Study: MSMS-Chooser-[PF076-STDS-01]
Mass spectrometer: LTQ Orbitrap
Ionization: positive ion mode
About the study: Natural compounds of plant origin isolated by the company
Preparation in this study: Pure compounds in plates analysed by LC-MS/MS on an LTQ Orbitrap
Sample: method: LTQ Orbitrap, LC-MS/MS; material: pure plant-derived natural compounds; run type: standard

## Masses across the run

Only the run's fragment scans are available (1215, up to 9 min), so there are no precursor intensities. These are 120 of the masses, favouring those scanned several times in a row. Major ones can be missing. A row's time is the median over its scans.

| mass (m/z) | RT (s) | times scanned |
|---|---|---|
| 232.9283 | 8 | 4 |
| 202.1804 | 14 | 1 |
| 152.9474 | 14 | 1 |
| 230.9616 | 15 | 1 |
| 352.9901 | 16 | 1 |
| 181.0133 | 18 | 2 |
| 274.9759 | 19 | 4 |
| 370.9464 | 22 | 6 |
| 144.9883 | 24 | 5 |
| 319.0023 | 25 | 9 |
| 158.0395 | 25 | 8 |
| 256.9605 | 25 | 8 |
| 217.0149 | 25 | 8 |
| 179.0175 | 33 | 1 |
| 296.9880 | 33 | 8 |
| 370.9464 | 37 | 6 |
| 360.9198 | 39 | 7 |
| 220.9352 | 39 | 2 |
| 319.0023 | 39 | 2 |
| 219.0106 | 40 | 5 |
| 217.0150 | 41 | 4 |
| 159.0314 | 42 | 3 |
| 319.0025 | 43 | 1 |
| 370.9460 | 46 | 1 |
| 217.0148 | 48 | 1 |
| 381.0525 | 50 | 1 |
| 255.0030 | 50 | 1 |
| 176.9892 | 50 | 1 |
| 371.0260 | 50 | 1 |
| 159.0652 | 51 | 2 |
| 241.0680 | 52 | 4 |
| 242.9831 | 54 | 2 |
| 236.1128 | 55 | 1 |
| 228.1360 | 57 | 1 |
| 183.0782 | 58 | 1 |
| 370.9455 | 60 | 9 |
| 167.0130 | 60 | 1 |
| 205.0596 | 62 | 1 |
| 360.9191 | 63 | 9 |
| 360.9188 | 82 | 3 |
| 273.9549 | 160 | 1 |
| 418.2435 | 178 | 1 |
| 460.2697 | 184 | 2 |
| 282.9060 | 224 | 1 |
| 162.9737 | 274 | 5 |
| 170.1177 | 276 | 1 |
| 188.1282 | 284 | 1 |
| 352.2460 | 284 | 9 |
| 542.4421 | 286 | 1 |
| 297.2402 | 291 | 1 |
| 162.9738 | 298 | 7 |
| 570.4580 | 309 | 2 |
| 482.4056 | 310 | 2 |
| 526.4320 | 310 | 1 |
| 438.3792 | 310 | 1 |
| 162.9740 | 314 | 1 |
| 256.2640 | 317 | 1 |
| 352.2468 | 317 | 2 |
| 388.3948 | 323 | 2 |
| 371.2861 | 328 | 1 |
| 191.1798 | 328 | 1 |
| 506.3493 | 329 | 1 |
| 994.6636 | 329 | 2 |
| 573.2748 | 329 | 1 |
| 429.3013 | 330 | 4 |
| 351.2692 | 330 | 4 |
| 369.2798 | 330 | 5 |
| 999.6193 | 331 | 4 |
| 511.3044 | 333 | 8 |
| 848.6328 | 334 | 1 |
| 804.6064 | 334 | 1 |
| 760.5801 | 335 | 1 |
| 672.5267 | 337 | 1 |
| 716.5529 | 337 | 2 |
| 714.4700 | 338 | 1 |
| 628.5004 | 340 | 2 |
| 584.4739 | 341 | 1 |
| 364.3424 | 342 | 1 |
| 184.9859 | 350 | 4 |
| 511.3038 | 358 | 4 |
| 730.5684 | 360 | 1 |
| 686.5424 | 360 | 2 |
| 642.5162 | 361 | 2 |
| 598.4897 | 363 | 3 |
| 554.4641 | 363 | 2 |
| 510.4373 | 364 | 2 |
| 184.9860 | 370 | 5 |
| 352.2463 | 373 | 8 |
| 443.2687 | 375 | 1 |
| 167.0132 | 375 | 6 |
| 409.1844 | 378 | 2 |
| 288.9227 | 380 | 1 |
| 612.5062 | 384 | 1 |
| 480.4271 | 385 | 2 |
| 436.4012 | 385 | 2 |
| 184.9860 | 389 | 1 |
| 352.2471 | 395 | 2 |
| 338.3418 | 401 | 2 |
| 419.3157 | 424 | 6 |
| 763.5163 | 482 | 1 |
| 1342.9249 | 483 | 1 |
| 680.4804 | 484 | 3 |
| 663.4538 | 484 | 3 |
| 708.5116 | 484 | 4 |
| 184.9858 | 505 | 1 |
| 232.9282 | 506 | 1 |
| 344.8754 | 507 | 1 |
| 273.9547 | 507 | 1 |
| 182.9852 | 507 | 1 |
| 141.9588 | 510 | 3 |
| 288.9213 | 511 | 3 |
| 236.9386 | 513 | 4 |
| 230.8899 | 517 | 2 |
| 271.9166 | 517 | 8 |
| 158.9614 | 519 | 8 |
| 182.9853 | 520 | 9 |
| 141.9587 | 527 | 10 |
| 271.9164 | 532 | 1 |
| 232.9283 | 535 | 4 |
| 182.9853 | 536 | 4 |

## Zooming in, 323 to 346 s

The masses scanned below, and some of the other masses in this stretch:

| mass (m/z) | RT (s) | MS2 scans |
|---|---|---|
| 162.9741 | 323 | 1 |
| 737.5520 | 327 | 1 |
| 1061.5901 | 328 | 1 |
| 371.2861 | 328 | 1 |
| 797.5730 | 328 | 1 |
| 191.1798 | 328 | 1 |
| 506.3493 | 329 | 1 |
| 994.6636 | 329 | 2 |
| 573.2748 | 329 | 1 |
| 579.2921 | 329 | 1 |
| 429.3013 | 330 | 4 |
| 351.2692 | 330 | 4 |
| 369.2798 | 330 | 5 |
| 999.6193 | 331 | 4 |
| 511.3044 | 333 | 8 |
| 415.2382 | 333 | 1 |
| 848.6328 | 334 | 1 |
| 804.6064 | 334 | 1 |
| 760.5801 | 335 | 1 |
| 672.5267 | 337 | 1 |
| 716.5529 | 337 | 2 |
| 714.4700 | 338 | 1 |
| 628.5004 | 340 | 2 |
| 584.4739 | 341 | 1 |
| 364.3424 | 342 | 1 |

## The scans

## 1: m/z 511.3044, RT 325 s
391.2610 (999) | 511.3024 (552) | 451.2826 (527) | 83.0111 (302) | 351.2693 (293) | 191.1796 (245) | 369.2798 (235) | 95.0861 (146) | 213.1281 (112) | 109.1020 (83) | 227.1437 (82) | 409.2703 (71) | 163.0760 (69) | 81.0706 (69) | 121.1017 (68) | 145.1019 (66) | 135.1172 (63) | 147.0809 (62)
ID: C29H44O6, [M+Na]+, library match (level 2). SMILES COC(=O)C1OC=C2C(OC(C)=O)CC3C4(C)CCC5C(C)(C)CCCC5(C)C4CC(O)C3(C)C21.
Fragment ions: 511.3024 precursor | 451.2826 C27H40NaO4+ (C2H4O2 lost) | 409.2703 C25H38NaO3+ | 391.2610 C25H36NaO2+ | 227.1437 C16H19O+ | 213.1281 C15H17O+ | 191.1796 C14H23+ | 163.0760 C10H11O2+ | 147.0809 C10H11O+ | 121.1017 C9H13+ | 109.1020 C8H13+ | 95.0861 C7H11+ | 83.0111 C2H4NaO2+ | 81.0706 C6H9+

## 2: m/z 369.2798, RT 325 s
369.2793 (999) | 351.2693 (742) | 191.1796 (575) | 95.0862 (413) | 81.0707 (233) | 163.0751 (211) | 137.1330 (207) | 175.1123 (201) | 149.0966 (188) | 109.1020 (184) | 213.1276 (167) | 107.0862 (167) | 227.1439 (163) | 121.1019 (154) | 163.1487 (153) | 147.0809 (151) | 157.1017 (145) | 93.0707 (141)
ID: Ion formula C25H37O2+; adduct and structure open. Confidence 1.00.
Fragment ions: 369.2793 precursor | 351.2693 C25H35O+ (H2O lost) | 227.1439 C16H19O+ | 213.1276 C15H17O+ | 191.1796 C14H23+ | 175.1123 C12H15O+ | 163.1487 C12H19+ | 163.0751 C10H11O2+ | 157.1017 C12H13+ | 149.0966 C10H13O+ | 147.0809 C10H11O+ | 137.1330 C10H17+ | 121.1019 C9H13+ | 109.1020 C8H13+ | 107.0862 C8H11+ | 95.0862 C7H11+ | 93.0707 C7H9+ | 81.0707 C6H9+

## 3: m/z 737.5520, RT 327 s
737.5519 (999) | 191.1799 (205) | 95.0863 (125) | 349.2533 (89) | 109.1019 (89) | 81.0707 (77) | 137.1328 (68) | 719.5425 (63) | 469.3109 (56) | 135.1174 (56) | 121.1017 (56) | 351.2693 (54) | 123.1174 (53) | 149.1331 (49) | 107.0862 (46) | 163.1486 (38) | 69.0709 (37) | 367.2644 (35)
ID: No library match. Formula candidates: C43H78O7P+, score 0.55; C50H73O4+, score 0.43. The first would be C43H77O7P as [M+H]+. Assuming C43H78O7P+: peaks explained: 719.5425 C43H76O6P+, 469.3109 C26H46O5P+, 191.1799 C14H23+, 163.1486 C12H19+, 149.1331 C11H17+, 137.1328 C10H17+, 135.1174 C10H15+, 123.1174 C9H15+, 121.1017 C9H13+, 109.1019 C8H13+, 107.0862 C8H11+, 95.0863 C7H11+, 81.0707 C6H9+, 69.0709 C5H9+. Mass differences fit H2O to 719.5425.

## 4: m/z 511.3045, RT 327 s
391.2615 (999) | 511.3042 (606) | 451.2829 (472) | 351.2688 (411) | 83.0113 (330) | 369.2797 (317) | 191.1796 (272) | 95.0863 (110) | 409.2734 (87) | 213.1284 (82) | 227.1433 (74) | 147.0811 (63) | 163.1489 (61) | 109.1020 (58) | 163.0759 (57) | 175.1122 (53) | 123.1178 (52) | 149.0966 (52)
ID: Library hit: COC(=O)C1OC=C2C(OC(C)=O)CC3C4(C)CCC5C(C)(C)CCCC5(C)C4CC(O)C3(C)C21; C29H44O6; [M+Na]+.
Fragment ions: 511.3042 precursor | 451.2829 C27H40NaO4+ (C2H4O2 lost) | 391.2615 C25H36NaO2+ | 227.1433 C16H19O+ | 213.1284 C15H17O+ | 191.1796 C14H23+ | 175.1122 C12H15O+ | 163.1489 C12H19+ | 163.0759 C10H11O2+ | 149.0966 C10H13O+ | 147.0811 C10H11O+ | 123.1178 C9H15+ | 109.1020 C8H13+ | 95.0863 C7H11+ | 83.0113 C2H4NaO2+

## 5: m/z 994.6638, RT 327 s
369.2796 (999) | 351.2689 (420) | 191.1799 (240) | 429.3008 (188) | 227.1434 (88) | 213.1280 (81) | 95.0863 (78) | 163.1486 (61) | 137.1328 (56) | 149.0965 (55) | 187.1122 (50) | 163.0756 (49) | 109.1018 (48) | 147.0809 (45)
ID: Tentatively COC(=O)C1OC=C2C(OC(C)=O)CC3C4(C)CCC5C(C)(C)CCCC5(C)C4CC(O)C3(C)C21 or a related isomer (C29H44O6, [2M+NH4]+). Confidence 0.55. Likely class: Prenol lipids. Another ion of the same compound would help confirm this.
Fragment ions: 429.3008 C27H41O4+ | 369.2796 C25H37O2+ | 351.2689 C25H35O+ | 227.1434 C16H19O+ | 213.1280 C15H17O+ | 191.1799 C14H23+ | 187.1122 C13H15O+ | 163.1486 C12H19+ | 163.0756 C10H11O2+ | 149.0965 C10H13O+ | 147.0809 C10H11O+ | 137.1328 C10H17+ | 109.1018 C8H13+ | 95.0863 C7H11+

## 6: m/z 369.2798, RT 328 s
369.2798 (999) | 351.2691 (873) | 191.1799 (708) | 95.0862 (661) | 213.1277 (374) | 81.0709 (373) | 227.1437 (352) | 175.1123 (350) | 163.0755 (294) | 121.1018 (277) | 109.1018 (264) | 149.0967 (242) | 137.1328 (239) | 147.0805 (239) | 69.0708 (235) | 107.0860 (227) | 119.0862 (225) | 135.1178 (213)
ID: Ion formula C25H37O2+; adduct and structure open. Confidence 1.00.
Fragment ions: 369.2798 precursor | 351.2691 C25H35O+ (H2O lost) | 227.1437 C16H19O+ | 213.1277 C15H17O+ | 191.1799 C14H23+ | 175.1123 C12H15O+ | 163.0755 C10H11O2+ | 149.0967 C10H13O+ | 147.0805 C10H11O+ | 137.1328 C10H17+ | 135.1178 C10H15+ | 121.1018 C9H13+ | 119.0862 C9H11+ | 109.1018 C8H13+ | 107.0860 C8H11+ | 95.0862 C7H11+ | 81.0709 C6H9+ | 69.0708 C5H9+

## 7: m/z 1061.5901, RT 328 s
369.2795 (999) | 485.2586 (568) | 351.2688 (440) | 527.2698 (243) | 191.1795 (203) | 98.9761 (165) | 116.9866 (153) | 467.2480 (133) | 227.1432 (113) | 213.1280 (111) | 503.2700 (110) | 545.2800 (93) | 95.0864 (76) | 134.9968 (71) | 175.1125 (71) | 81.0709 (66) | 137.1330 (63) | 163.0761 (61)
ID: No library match. No confident formula.

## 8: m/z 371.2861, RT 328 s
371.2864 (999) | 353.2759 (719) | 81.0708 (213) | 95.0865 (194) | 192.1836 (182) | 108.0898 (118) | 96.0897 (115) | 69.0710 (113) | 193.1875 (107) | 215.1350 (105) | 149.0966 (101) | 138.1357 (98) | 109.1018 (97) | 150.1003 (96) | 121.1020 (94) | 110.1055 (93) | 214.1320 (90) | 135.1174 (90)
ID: Best ion formula, uncertain: C25H37O2+. What was isolated is the M+2 isotope of that ion.

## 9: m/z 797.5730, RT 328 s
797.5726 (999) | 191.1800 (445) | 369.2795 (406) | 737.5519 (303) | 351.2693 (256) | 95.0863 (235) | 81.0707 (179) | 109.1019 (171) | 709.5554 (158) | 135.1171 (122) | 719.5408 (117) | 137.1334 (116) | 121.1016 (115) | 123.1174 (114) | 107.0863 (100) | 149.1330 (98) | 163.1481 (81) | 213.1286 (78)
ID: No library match. No confident formula. Mass differences fit C2H4O2 to 737.5519.

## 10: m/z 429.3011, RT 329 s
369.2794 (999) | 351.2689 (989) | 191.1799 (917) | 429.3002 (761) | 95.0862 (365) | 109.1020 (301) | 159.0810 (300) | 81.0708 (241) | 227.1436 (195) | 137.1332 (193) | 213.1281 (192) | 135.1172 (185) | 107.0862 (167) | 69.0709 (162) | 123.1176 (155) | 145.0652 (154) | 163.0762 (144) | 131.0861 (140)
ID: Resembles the [M+H-H2O]+ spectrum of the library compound (COC(=O)C1OC=C2C(OC(C)=O)CC3C4(C)CCC5C(C)(C)CCCC5(C)C4CC(O)C3(C)C21, m/z 471.3105); the precursor differs by -C2H2O. Ion formula C27H41O4+. Treat the relationship as a lead only.
Fragment ions: 429.3002 precursor | 369.2794 C25H37O2+ (C2H4O2 lost) | 351.2689 C25H35O+ (C2H6O3 lost) | 227.1436 C16H19O+ | 213.1281 C15H17O+ | 191.1799 C14H23+ | 159.0810 C11H11O+ | 145.0652 C10H9O+ | 137.1332 C10H17+ | 135.1172 C10H15+ | 131.0861 C10H11+ | 123.1176 C9H15+ | 109.1020 C8H13+ | 107.0862 C8H11+ | 95.0862 C7H11+ | 81.0708 C6H9+ | 69.0709 C5H9+

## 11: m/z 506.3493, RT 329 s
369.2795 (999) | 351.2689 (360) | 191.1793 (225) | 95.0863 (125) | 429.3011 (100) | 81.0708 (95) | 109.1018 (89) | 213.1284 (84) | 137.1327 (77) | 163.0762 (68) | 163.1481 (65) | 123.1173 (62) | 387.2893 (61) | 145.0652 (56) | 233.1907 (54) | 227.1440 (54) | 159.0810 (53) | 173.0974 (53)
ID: Comes out with scan 1, and together they fit one molecule, C29H44O6, as [M+Na]+ there and [M+NH4]+ here. So this ion is probably C29H48NO6+.
Possible structures for C29H44O6 [M+NH4]+ (probability): CC(=O)OC1CC2C3(C)CCC4C(C)(C)CCCC4(C)C3CC(O)C2(C)C2C1=COC2OC(C)=O 0.20 | COC(=O)C1OC=C2C(OC(C)=O)CC3C4(C)CCC5C(C)(C)CCCC5(C)C4CC(O)C3(C)C21 0.06 | none of these 0.74
Fragment ions: 429.3011 C27H41O4+ (C2H7NO2 lost) | 387.2893 C25H39O3+ | 369.2795 C25H37O2+ | 233.1907 C16H25O+ | 227.1440 C16H19O+ | 213.1284 C15H17O+ | 191.1793 C14H23+ | 173.0974 C12H13O+ | 163.1481 C12H19+ | 163.0762 C10H11O2+ | 159.0810 C11H11O+ | 145.0652 C10H9O+ | 137.1327 C10H17+ | 123.1173 C9H15+ | 109.1018 C8H13+ | 95.0863 C7H11+ | 81.0708 C6H9+

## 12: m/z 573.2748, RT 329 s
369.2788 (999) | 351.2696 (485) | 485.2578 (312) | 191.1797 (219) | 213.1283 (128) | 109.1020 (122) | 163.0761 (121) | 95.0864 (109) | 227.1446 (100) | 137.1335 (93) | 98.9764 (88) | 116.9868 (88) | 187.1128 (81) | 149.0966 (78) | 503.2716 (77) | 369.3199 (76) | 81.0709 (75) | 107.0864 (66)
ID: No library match. No confident formula.

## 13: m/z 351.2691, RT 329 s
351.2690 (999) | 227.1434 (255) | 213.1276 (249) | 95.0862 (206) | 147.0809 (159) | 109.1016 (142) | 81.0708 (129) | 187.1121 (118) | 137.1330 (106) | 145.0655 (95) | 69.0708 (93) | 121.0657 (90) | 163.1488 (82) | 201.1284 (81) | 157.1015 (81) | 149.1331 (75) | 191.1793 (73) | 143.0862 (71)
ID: Best ion formula, uncertain: C25H35O+. Confidence 0.78.
Possible structures for C25H36O2 [M+H-H2O]+ (probability): CC1(C)CCCC2(C)C1CCC1(C)C2CC(O)C2(C)c3cocc3C=CC12 0.12 | CC1(C)CCCC2(C)C1CCC1(C)C2CC(O)C2(C)c3occc3C=CC12 (in silico) 0.03 | none of these 0.85
Fragment ions: 351.2690 precursor | 227.1434 C16H19O+ | 213.1276 C15H17O+ | 201.1284 C14H17O+ | 191.1793 C14H23+ | 187.1121 C13H15O+ | 163.1488 C12H19+ | 157.1015 C12H13+ | 149.1331 C11H17+ | 147.0809 C10H11O+ | 145.0655 C10H9O+ | 143.0862 C11H11+ | 137.1330 C10H17+ | 121.0657 C8H9O+ | 109.1016 C8H13+ | 95.0862 C7H11+ | 81.0708 C6H9+ | 69.0708 C5H9+

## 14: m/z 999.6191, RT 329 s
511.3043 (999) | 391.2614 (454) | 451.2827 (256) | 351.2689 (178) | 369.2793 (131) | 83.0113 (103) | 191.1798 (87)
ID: Comes out with scan 1, and together they fit one molecule, C29H44O6, as [M+Na]+ there and [2M+Na]+ here. That would make the ion C58H88NaO12+.
Fragment ions: 391.2614 C25H36NaO2+ | 191.1798 C14H23+ | 83.0113 C2H4NaO2+

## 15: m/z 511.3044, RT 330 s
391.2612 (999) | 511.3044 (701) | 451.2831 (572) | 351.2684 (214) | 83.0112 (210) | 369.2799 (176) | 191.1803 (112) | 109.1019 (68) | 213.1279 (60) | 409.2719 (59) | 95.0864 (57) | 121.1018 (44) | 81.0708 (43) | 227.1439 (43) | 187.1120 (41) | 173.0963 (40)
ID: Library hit: COC(=O)C1OC=C2C(OC(C)=O)CC3C4(C)CCC5C(C)(C)CCCC5(C)C4CC(O)C3(C)C21; C29H44O6; [M+Na]+.
Fragment ions: 511.3044 precursor | 451.2831 C27H40NaO4+ (C2H4O2 lost) | 409.2719 C25H38NaO3+ | 391.2612 C25H36NaO2+ | 227.1439 C16H19O+ | 213.1279 C15H17O+ | 191.1803 C14H23+ | 187.1120 C13H15O+ | 173.0963 C12H13O+ | 121.1018 C9H13+ | 109.1019 C8H13+ | 95.0864 C7H11+ | 83.0112 C2H4NaO2+ | 81.0708 C6H9+

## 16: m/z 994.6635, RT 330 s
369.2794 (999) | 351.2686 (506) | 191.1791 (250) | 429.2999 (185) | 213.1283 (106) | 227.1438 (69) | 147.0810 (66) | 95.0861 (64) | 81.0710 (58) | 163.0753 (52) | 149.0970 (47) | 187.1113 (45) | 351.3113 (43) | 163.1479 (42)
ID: Ion formula C58H92NO12+; adduct and structure open. Another ion of the same compound would help confirm this. Confidence 0.94.
Fragment ions: 429.2999 C27H41O4+ | 369.2794 C25H37O2+ | 351.2686 C25H35O+ | 227.1438 C16H19O+ | 213.1283 C15H17O+ | 191.1791 C14H23+ | 187.1113 C13H15O+ | 163.1479 C12H19+ | 163.0753 C10H11O2+ | 149.0970 C10H13O+ | 147.0810 C10H11O+ | 95.0861 C7H11+ | 81.0710 C6H9+

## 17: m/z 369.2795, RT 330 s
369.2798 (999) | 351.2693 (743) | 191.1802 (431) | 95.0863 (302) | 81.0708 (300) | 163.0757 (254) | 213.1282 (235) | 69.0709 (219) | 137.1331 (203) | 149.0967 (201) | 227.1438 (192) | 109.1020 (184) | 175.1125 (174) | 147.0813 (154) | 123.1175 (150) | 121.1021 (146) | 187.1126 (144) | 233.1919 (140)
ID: Ion formula C25H37O2+; adduct and structure open. Confidence 1.00.
Fragment ions: 369.2798 precursor | 351.2693 C25H35O+ (H2O lost) | 233.1919 C16H25O+ | 227.1438 C16H19O+ | 213.1282 C15H17O+ | 191.1802 C14H23+ | 187.1126 C13H15O+ | 175.1125 C12H15O+ | 163.0757 C10H11O2+ | 149.0967 C10H13O+ | 147.0813 C10H11O+ | 137.1331 C10H17+ | 123.1175 C9H15+ | 121.1021 C9H13+ | 109.1020 C8H13+ | 95.0863 C7H11+ | 81.0708 C6H9+ | 69.0709 C5H9+

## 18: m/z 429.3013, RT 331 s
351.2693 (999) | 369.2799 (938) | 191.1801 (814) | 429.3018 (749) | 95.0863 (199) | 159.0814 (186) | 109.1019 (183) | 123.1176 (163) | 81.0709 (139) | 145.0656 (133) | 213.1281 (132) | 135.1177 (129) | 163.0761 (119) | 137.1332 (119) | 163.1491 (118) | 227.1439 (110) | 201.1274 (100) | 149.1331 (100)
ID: Level 3: related to the [M+H-H2O]+ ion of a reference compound, COC(=O)C1OC=C2C(OC(C)=O)CC3C4(C)CCC5C(C)(C)CCCC5(C)C4CC(O)C3(C)C21, with -C2H2O (-42.0106 Da). That gives C27H41O4+. The scaffold is a hypothesis.
Fragment ions: 429.3018 precursor | 369.2799 C25H37O2+ (C2H4O2 lost) | 351.2693 C25H35O+ (C2H6O3 lost) | 227.1439 C16H19O+ | 213.1281 C15H17O+ | 191.1801 C14H23+ | 163.1491 C12H19+ | 159.0814 C11H11O+ | 149.1331 C11H17+ | 145.0656 C10H9O+ | 137.1332 C10H17+ | 135.1177 C10H15+ | 123.1176 C9H15+ | 109.1019 C8H13+ | 95.0863 C7H11+ | 81.0709 C6H9+

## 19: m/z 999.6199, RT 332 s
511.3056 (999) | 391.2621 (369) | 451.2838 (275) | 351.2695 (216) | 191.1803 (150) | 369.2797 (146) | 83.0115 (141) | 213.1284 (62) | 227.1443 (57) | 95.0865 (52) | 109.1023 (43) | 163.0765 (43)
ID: Comes out with scan 1, and together they fit one molecule, C29H44O6, as [M+Na]+ there and [2M+Na]+ here. The ion is then C58H88NaO12+.
Fragment ions: 227.1443 C16H19O+ | 213.1284 C15H17O+ | 191.1803 C14H23+ | 163.0765 C10H11O2+ | 109.1023 C8H13+ | 95.0865 C7H11+ | 83.0115 C2H4NaO2+

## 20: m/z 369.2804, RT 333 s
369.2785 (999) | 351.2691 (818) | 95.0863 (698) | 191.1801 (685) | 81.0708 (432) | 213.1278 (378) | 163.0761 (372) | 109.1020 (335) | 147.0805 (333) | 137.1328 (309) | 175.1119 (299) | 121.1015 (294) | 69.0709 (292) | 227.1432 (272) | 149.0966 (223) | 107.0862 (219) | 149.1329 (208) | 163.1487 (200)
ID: Ion formula C25H37O2+; adduct and structure open. Confidence 1.00.
Fragment ions: 369.2785 precursor | 351.2691 C25H35O+ (H2O lost) | 227.1432 C16H19O+ | 213.1278 C15H17O+ | 191.1801 C14H23+ | 175.1119 C12H15O+ | 163.1487 C12H19+ | 163.0761 C10H11O2+ | 149.1329 C11H17+ | 149.0966 C10H13O+ | 147.0805 C10H11O+ | 137.1328 C10H17+ | 121.1015 C9H13+ | 109.1020 C8H13+ | 107.0862 C8H11+ | 95.0863 C7H11+ | 81.0708 C6H9+ | 69.0709 C5H9+

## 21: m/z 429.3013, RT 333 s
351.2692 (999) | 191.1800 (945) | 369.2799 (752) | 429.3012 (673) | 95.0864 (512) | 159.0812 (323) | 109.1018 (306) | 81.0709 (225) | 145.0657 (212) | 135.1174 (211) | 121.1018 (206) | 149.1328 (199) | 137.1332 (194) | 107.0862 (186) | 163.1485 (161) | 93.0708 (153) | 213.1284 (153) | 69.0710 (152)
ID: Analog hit: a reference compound | COC(=O)C1OC=C2C(OC(C)=O)CC3C4(C)CCC5C(C)(C)CCCC5(C)C4CC(O)C3(C)C21 | [M+H-H2O]+ | delta -42.0106 | -C2H2O. That gives C27H41O4+. The formula is firmer than the structure.
Fragment ions: 429.3012 precursor | 369.2799 C25H37O2+ (C2H4O2 lost) | 351.2692 C25H35O+ (C2H6O3 lost) | 213.1284 C15H17O+ | 191.1800 C14H23+ | 163.1485 C12H19+ | 159.0812 C11H11O+ | 149.1328 C11H17+ | 145.0657 C10H9O+ | 137.1332 C10H17+ | 135.1174 C10H15+ | 121.1018 C9H13+ | 109.1018 C8H13+ | 107.0862 C8H11+ | 95.0864 C7H11+ | 93.0708 C7H9+ | 81.0709 C6H9+ | 69.0710 C5H9+

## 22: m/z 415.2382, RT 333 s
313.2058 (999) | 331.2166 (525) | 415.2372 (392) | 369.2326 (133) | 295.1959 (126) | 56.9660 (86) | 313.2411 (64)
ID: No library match. Formula candidates: C18H41O6P2+, score 0.34; C19H35N4O4S+, score 0.10. Mass differences fit CH2O2 to 369.2326.

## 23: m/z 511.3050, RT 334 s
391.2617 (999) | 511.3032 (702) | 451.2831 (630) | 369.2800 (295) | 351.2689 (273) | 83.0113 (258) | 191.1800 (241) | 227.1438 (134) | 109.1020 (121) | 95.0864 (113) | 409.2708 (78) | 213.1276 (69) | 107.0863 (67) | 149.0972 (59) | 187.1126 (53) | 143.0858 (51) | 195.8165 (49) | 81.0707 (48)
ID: Level 2: C29H44O6 | [M+Na]+ | COC(=O)C1OC=C2C(OC(C)=O)CC3C4(C)CCC5C(C)(C)CCCC5(C)C4CC(O)C3(C)C21.
Fragment ions: 511.3032 precursor | 451.2831 C27H40NaO4+ (C2H4O2 lost) | 409.2708 C25H38NaO3+ | 391.2617 C25H36NaO2+ | 227.1438 C16H19O+ | 213.1276 C15H17O+ | 191.1800 C14H23+ | 187.1126 C13H15O+ | 149.0972 C10H13O+ | 109.1020 C8H13+ | 107.0863 C8H11+ | 95.0864 C7H11+ | 83.0113 C2H4NaO2+ | 81.0707 C6H9+

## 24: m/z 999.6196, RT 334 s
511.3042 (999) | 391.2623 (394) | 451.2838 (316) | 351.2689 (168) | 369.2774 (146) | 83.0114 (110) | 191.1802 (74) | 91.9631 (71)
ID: Comes out with scan 1, and the two masses fit one molecule, C29H44O6, as [M+Na]+ there and [2M+Na]+ here. That would make the ion C58H88NaO12+.
Fragment ions: 191.1802 C14H23+ | 83.0114 C2H4NaO2+

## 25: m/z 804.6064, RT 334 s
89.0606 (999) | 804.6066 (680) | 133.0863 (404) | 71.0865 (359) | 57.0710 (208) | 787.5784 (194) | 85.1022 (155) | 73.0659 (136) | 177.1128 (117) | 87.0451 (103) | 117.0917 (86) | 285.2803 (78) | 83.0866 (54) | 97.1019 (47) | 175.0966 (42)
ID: Tentatively CCCCCCCCCCCCCCOCCOCCOCCOCCOCCOCCOCCOCCOCCOCCOCCOCCOCCO or a related isomer (C40H82O14, [M+NH4]+). Confidence 0.50. Likely class: Organooxygen compounds.
Fragment ions: 804.6066 precursor | 787.5784 C40H83O14+ (NH3 lost) | 285.2803 C18H37O2+ | 177.1128 C8H17O4+ | 175.0966 C8H15O4+ | 133.0863 C6H13O3+ | 117.0917 C6H13O2+ | 97.1019 C7H13+ | 89.0606 C4H9O2+ | 87.0451 C4H7O2+ | 85.1022 C6H13+ | 83.0866 C6H11+ | 73.0659 C4H9O+ | 71.0865 C5H11+ | 57.0710 C4H9+

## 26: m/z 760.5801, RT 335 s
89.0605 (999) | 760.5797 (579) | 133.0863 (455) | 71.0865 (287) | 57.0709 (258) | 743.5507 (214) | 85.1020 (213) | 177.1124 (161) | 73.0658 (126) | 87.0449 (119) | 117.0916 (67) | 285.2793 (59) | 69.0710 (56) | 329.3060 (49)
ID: Tentatively CCCCCCCCCCCCCCOCCOCCOCCOCCOCCOCCOCCOCCOCCOCCOCCOCCO or a related isomer (C38H78O13, [M+NH4]+). Confidence 0.52. Likely class: Organooxygen compounds.
Fragment ions: 760.5797 precursor | 743.5507 C38H79O13+ (NH3 lost) | 329.3060 C20H41O3+ | 285.2793 C18H37O2+ | 177.1124 C8H17O4+ | 133.0863 C6H13O3+ | 117.0916 C6H13O2+ | 89.0605 C4H9O2+ | 87.0449 C4H7O2+ | 85.1020 C6H13+ | 73.0658 C4H9O+ | 71.0865 C5H11+ | 69.0710 C5H9+ | 57.0709 C4H9+

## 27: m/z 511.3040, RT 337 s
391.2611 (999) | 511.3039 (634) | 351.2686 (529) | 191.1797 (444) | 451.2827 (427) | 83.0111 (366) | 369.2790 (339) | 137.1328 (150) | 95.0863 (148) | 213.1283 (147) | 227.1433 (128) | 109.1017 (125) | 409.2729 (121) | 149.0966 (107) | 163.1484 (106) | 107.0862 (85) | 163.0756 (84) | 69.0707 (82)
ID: C29H44O6, [M+Na]+, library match (level 2). SMILES COC(=O)C1OC=C2C(OC(C)=O)CC3C4(C)CCC5C(C)(C)CCCC5(C)C4CC(O)C3(C)C21.
Fragment ions: 511.3039 precursor | 451.2827 C27H40NaO4+ (C2H4O2 lost) | 391.2611 C25H36NaO2+ | 227.1433 C16H19O+ | 213.1283 C15H17O+ | 191.1797 C14H23+ | 163.1484 C12H19+ | 163.0756 C10H11O2+ | 149.0966 C10H13O+ | 137.1328 C10H17+ | 109.1017 C8H13+ | 107.0862 C8H11+ | 95.0863 C7H11+ | 83.0111 C2H4NaO2+ | 69.0707 C5H9+

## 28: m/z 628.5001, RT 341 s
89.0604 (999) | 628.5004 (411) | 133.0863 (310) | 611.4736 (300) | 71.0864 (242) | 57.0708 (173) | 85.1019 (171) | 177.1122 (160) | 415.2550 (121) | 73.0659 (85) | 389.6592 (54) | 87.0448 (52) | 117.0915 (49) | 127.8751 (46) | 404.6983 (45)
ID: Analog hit: Polidocanol | CCCCCCCCCCCCOCCOCCOCCOCCOCCOCCOCCOCCOCCO | [M+NH4]+ | delta +28.0313 | +C2H4. Ion C32H70NO10+, neutral C32H66O10. Likely change: C2H4 more (chain two carbons longer, or two methyls). The link is tentative.
Fragment ions: 628.5004 precursor | 611.4736 C32H67O10+ (NH3 lost) | 415.2550 C18H39O10+ | 177.1122 C8H17O4+ | 133.0863 C6H13O3+ | 117.0915 C6H13O2+ | 89.0604 C4H9O2+ | 87.0448 C4H7O2+ | 85.1019 C6H13+ | 73.0659 C4H9O+ | 71.0864 C5H11+ | 57.0708 C4H9+

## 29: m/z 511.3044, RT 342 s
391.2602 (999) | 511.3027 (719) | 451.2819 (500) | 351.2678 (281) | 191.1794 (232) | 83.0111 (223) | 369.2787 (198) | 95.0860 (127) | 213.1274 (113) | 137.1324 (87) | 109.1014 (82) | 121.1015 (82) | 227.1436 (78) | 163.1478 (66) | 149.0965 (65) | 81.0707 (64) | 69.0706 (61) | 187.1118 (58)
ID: Level 2: C29H44O6 | [M+Na]+ | COC(=O)C1OC=C2C(OC(C)=O)CC3C4(C)CCC5C(C)(C)CCCC5(C)C4CC(O)C3(C)C21.
Fragment ions: 511.3027 precursor | 451.2819 C27H40NaO4+ (C2H4O2 lost) | 391.2602 C25H36NaO2+ | 227.1436 C16H19O+ | 191.1794 C14H23+ | 187.1118 C13H15O+ | 163.1478 C12H19+ | 149.0965 C10H13O+ | 137.1324 C10H17+ | 121.1015 C9H13+ | 109.1014 C8H13+ | 95.0860 C7H11+ | 83.0111 C2H4NaO2+ | 81.0707 C6H9+ | 69.0706 C5H9+

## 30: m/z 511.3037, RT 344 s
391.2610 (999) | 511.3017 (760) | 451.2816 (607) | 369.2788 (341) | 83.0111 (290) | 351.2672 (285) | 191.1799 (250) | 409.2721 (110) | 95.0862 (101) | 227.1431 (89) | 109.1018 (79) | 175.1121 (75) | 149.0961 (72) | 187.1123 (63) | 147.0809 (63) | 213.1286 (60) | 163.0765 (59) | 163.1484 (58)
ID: Level 2: C29H44O6 | [M+Na]+ | COC(=O)C1OC=C2C(OC(C)=O)CC3C4(C)CCC5C(C)(C)CCCC5(C)C4CC(O)C3(C)C21.
Fragment ions: 511.3017 precursor | 451.2816 C27H40NaO4+ (C2H4O2 lost) | 409.2721 C25H38NaO3+ | 391.2610 C25H36NaO2+ | 213.1286 C15H17O+ | 191.1799 C14H23+ | 187.1123 C13H15O+ | 175.1121 C12H15O+ | 163.1484 C12H19+ | 163.0765 C10H11O2+ | 149.0961 C10H13O+ | 147.0809 C10H11O+ | 109.1018 C8H13+ | 95.0862 C7H11+ | 83.0111 C2H4NaO2+

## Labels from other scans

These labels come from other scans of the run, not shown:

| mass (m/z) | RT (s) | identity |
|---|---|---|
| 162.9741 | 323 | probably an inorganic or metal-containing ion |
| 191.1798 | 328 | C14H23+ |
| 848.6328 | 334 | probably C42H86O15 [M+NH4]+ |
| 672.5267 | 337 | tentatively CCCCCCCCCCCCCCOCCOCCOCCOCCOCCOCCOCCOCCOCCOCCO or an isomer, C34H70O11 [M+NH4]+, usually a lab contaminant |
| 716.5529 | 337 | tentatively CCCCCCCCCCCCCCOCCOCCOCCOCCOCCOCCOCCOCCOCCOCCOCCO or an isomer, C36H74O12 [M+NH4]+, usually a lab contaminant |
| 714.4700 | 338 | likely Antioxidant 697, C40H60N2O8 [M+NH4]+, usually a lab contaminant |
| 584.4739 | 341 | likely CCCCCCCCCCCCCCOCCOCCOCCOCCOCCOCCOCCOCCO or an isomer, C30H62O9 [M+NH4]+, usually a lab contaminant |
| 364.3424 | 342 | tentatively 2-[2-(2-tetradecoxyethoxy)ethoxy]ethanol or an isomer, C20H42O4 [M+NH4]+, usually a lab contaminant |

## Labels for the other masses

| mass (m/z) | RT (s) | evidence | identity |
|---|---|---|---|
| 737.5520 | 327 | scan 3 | unlabelled |
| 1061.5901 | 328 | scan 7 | unlabelled |
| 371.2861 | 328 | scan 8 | perhaps an isotope peak of C25H37O2+ |
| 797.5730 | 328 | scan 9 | unlabelled |
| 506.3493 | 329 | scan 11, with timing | probably [M+NH4]+ of the molecule that gives 511.3044 (C29H44O6) |
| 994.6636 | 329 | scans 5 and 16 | tentatively COC(=O)C1OC=C2C(OC(C)=O)CC3C4(C)CCC5C(C)(C)CCCC5(C)C4CC(O)C3(C)C21 or an isomer, C29H44O6 [2M+NH4]+ |
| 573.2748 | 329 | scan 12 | unlabelled |
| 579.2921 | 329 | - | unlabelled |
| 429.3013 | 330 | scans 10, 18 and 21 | C27H41O4+ |
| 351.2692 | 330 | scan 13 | tentatively C25H35O+ |
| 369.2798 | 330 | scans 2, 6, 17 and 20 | C25H37O2+ |
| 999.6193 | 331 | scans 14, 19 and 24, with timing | probably [2M+Na]+ of the molecule that gives 511.3044 (C29H44O6) |
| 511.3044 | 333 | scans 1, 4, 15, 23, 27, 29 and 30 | putatively COC(=O)C1OC=C2C(OC(C)=O)CC3C4(C)CCC5C(C)(C)CCCC5(C)C4CC(O)C3(C)C21, C29H44O6 [M+Na]+ |
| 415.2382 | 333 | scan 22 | unlabelled |
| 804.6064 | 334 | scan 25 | tentatively CCCCCCCCCCCCCCOCCOCCOCCOCCOCCOCCOCCOCCOCCOCCOCCOCCOCCO or an isomer, C40H82O14 [M+NH4]+, usually a lab contaminant |
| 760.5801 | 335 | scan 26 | tentatively CCCCCCCCCCCCCCOCCOCCOCCOCCOCCOCCOCCOCCOCCOCCOCCOCCO or an isomer, C38H78O13 [M+NH4]+, usually a lab contaminant |
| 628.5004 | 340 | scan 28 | probably C32H66O10 [M+NH4]+ |

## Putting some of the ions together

- At 333 s, 3 masses probably come from one molecule, putatively COC(=O)C1OC=C2C(OC(C)=O)CC3C4(C)CCC5C(C)(C)CCCC5(C)C4CC(O)C3(C)C21 (C29H44O6): 511.3044 [M+Na]+, 506.3493 [M+NH4]+ and 999.6193 [2M+Na]+.